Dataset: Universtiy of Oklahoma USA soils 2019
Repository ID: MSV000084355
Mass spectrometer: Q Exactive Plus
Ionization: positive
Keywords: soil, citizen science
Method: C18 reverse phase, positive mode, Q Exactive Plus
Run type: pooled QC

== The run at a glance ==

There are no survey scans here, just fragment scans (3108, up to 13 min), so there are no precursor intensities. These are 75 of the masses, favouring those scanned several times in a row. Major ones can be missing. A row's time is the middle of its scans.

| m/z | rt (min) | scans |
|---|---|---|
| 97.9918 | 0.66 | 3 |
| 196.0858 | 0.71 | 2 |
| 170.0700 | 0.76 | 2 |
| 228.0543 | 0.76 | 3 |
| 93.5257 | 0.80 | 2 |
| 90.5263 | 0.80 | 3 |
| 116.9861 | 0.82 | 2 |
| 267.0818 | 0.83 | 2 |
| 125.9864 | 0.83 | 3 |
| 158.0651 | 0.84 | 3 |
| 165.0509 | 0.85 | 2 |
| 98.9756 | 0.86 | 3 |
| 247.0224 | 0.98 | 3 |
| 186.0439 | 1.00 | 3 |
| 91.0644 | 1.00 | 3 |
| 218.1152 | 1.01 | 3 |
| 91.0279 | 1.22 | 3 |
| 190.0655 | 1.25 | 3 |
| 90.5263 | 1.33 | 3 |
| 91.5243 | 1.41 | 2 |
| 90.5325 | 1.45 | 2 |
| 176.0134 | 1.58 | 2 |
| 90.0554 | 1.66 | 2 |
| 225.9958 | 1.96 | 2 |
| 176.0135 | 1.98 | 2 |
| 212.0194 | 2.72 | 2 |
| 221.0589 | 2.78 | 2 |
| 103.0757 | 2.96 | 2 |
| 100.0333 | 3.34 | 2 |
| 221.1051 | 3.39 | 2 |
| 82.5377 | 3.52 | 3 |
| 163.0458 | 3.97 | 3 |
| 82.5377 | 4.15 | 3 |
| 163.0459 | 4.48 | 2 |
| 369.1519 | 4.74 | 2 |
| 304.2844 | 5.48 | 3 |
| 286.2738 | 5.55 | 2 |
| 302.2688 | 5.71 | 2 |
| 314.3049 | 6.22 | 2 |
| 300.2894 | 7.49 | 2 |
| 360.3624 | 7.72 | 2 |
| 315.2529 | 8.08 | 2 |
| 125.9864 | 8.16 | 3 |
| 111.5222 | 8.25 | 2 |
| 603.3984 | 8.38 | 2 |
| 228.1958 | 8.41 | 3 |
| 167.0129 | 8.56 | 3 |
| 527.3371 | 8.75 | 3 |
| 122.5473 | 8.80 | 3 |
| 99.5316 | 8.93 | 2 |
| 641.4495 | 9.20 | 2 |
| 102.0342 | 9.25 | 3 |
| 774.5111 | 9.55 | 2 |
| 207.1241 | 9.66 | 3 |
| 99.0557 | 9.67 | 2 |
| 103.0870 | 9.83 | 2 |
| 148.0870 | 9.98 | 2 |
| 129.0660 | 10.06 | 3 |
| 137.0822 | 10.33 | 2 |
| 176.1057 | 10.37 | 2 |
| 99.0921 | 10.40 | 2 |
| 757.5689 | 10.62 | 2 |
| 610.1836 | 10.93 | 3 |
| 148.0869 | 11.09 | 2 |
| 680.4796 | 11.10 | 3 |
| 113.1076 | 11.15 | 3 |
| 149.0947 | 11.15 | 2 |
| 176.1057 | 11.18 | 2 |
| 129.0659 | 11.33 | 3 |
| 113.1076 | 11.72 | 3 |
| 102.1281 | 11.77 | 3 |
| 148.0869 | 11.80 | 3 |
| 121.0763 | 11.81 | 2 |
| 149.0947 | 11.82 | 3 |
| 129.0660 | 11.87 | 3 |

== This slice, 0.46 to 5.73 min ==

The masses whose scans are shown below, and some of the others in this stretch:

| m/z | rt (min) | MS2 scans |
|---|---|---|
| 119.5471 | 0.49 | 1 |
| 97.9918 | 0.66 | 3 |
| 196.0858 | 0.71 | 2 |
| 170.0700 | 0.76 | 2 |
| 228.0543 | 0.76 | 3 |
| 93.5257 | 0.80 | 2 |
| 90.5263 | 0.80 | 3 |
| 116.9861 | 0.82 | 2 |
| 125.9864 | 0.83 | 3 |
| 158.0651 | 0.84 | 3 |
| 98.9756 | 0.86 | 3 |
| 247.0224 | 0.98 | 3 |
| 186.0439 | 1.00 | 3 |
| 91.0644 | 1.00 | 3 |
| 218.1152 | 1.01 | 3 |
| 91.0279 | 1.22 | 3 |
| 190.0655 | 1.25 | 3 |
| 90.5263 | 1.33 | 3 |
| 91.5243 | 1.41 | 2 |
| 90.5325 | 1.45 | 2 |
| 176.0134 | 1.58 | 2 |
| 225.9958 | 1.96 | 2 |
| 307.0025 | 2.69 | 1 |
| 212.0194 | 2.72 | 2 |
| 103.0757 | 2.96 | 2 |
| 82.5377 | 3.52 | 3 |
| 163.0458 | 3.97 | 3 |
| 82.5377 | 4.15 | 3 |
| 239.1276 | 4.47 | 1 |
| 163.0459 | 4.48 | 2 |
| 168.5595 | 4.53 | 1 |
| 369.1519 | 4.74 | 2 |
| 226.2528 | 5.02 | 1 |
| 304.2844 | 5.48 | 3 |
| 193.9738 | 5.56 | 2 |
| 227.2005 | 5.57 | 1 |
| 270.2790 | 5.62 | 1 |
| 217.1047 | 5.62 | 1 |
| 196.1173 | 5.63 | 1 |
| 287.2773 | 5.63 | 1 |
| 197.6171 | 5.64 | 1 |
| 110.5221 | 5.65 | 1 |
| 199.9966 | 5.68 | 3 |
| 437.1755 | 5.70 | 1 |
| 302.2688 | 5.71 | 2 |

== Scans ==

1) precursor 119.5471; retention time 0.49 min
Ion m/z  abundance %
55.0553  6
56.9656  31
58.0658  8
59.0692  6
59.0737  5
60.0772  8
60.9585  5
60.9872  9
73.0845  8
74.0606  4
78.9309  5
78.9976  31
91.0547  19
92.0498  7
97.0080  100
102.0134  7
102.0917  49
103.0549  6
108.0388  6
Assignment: Not annotated.

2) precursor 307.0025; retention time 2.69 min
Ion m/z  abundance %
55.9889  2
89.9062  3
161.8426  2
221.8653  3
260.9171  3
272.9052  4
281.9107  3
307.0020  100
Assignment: Tentative composition C10H9ClN4NaO2S+.

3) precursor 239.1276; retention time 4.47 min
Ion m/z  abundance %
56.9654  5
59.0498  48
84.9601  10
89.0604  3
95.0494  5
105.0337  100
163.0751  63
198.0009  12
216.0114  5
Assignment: Ion C13H19O4+, likely [M+H]+ of C13H18O4; structure open. Confidence 0.97.
Ranked candidates for C13H18O4 [M+H]+:
  2-[2-(2-methoxyethoxy)ethoxy]-1-phenylethanone, COCCOCCOCC(=O)c1ccccc1 (0.14)
  1-(2-hydroxypropoxy)propan-2-yl benzoate, CC(O)COCC(C)OC(=O)c1ccccc1 (0.09)
  not listed (0.77)
Peak assignments:
  163.0751 C10H11O2+ loss of C3H8O2
  105.0337 C7H5O+
  95.0494 C6H7O+
  59.0498 C3H7O+

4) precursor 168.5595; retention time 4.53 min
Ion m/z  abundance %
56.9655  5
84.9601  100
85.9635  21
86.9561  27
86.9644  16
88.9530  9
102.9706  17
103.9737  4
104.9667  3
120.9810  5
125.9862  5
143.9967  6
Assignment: Reads as inorganic or metal-containing ion. Confidence 0.80.

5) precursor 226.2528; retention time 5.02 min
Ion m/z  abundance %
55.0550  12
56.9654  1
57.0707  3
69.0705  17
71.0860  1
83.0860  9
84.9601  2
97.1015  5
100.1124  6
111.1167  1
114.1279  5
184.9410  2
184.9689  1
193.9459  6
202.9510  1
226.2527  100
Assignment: Ion C15H32N+, likely [M+H]+ of C15H31N; structure open. Confidence 0.93.
Ranked candidates for C15H31N [M+H]+:
  2-methyl-6-nonylpiperidine, CCCCCCCCCC1CCCC(C)N1 (0.28)
  Pyrrolidine, 2-butyl-5-heptyl-, (2R,5R)-rel-, CCCCCCCC1CCC(CCCC)N1 (0.09)
  2,6-dipentylpiperidine, CCCCCC1CCCC(CCCCC)N1 (0.04)
  2-hexyl-5-pentylpyrrolidine, CCCCCCC1CCC(CCCCC)N1 (0.04)
  not listed (0.55)
Peak assignments:
  226.2527 C15H32N+ precursor
  114.1279 C7H16N+
  111.1167 C8H15+
  100.1124 C6H14N+
  97.1015 C7H13+
  83.0860 C6H11+
  71.0860 C5H11+
  69.0705 C5H9+
  57.0707 C4H9+
  55.0550 C4H7+

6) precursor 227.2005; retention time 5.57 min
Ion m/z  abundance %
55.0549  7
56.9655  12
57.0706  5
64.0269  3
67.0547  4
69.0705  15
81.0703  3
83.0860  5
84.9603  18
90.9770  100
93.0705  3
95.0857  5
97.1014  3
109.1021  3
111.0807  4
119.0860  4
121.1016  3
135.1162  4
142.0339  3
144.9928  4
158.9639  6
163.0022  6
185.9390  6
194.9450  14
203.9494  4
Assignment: Tentative composition C14H27O2+. This ion alone may not settle the call. Much of the strong signal is not assigned to this ion.

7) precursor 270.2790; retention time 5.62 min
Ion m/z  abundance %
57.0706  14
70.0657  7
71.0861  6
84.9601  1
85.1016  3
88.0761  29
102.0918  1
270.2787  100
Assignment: Tentatively 4-tridecylmorpholine, CCCCCCCCCCCCCN1CCOCC1 or a related isomer (C17H35NO, [M+H]+). Confidence 0.68.
Peak assignments:
  270.2787 C17H36NO+ precursor
  88.0761 C4H10NO+
  85.1016 C6H13+
  71.0861 C5H11+
  70.0657 C4H8N+
  57.0706 C4H9+

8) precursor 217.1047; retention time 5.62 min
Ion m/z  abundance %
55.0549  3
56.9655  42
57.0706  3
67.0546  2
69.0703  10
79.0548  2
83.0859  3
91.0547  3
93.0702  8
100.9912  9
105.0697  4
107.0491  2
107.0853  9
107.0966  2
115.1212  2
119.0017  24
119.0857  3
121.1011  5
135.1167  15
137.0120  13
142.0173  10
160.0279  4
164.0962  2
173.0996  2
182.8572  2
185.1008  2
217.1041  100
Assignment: By mass alone: 119.0857 C9H11+, 107.0853 C8H11+, 105.0697 C8H9+, 93.0702 C7H9+, 91.0547 C7H7+, 57.0706 C4H9+, 55.0549 C4H7+.

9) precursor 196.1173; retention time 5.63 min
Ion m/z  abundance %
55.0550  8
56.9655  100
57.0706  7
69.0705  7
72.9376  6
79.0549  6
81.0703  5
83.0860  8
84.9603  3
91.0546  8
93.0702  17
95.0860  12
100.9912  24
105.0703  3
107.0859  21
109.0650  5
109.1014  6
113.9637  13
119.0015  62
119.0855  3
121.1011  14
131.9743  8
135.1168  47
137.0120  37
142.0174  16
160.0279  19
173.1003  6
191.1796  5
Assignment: By mass alone: 135.1168 C10H15+, 121.1011 C9H13+, 109.1014 C8H13+, 107.0859 C8H11+, 95.0860 C7H11+, 93.0702 C7H9+, 91.0546 C7H7+, 83.0860 C6H11+, 81.0703 C6H9+, 79.0549 C6H7+, 69.0705 C5H9+, 57.0706 C4H9+, 55.0550 C4H7+.

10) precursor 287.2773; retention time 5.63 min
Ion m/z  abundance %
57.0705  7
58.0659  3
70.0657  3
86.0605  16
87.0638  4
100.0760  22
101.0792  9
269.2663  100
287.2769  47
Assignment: Ion formula C17H36NO2+; adduct and structure open. The selected precursor is its M+1 isotope peak.

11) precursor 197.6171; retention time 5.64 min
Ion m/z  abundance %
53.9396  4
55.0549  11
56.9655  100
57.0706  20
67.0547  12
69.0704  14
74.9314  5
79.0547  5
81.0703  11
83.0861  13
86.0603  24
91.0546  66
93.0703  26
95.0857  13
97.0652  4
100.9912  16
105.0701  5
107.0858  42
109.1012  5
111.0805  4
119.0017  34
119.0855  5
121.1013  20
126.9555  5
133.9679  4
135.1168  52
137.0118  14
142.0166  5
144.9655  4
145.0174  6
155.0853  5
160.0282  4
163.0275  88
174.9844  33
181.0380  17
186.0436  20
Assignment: Not annotated.

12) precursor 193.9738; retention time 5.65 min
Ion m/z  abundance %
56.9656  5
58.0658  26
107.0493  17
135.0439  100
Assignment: Unknown.

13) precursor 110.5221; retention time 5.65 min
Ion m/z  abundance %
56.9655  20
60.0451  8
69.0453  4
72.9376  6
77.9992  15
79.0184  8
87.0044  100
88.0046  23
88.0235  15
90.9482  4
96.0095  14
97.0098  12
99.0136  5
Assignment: Unknown.

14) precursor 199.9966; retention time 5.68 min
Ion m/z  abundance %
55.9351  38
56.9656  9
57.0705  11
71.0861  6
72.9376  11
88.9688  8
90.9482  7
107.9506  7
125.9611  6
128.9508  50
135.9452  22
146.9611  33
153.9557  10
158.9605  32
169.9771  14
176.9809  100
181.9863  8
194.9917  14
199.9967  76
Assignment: Reads as inorganic or metal-containing ion. Confidence 0.80.

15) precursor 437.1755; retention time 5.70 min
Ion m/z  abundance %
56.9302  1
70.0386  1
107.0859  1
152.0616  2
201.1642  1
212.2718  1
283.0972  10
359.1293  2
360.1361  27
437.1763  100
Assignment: Formula candidates: C29H25O4+, score 0.67. If right, neutral C29H24O4, [M+H]+. Assuming C29H25O4+: assigned product ions: 359.1293 C23H19O4+, 283.0972 C17H15O4+.

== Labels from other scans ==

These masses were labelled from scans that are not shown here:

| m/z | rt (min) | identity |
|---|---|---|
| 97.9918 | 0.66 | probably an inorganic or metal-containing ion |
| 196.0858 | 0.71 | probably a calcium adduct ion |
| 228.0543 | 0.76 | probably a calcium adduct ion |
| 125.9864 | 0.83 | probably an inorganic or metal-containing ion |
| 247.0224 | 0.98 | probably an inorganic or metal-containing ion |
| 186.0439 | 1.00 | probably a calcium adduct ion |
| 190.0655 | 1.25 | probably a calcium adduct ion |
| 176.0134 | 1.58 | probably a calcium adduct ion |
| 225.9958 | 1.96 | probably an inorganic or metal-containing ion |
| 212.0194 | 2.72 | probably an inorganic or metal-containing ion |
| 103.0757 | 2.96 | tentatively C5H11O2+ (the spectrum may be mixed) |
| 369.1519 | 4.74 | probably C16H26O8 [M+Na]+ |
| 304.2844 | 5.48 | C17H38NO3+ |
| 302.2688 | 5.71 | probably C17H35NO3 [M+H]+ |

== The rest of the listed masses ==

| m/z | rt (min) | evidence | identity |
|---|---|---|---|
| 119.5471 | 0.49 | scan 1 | unknown |
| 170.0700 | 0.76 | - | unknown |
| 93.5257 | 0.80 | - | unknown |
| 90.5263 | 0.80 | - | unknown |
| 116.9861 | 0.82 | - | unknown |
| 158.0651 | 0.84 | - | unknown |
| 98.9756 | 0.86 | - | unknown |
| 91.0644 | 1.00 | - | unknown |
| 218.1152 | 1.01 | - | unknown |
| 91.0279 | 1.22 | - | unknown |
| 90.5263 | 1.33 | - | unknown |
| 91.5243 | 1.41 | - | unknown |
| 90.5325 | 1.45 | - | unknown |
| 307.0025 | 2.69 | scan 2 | tentatively C10H9ClN4NaO2S+ |
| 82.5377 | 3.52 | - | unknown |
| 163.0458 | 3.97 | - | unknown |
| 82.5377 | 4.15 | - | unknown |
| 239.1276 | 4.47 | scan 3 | probably C13H18O4 [M+H]+ |
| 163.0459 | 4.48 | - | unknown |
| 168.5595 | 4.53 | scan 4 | probably an inorganic or metal-containing ion |
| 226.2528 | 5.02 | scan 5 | probably C15H31N [M+H]+ |
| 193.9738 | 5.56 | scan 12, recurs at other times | unknown (perhaps background, or a peak's tail) |
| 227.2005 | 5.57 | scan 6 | tentatively C14H27O2+ (the spectrum may be mixed) |
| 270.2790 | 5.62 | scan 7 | tentatively 4-tridecylmorpholine or an isomer, C17H35NO [M+H]+, usually a lab contaminant |
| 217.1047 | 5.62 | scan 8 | unknown |
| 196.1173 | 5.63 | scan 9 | unknown |
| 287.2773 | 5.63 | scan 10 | perhaps an isotope peak of C17H36NO2+ |
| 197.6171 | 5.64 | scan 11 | unknown |
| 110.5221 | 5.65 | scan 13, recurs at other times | unknown (perhaps background, or a peak's tail) |
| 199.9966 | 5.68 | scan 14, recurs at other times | probably an inorganic or metal-containing ion (perhaps background, or a peak's tail) |
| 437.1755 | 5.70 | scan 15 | unknown |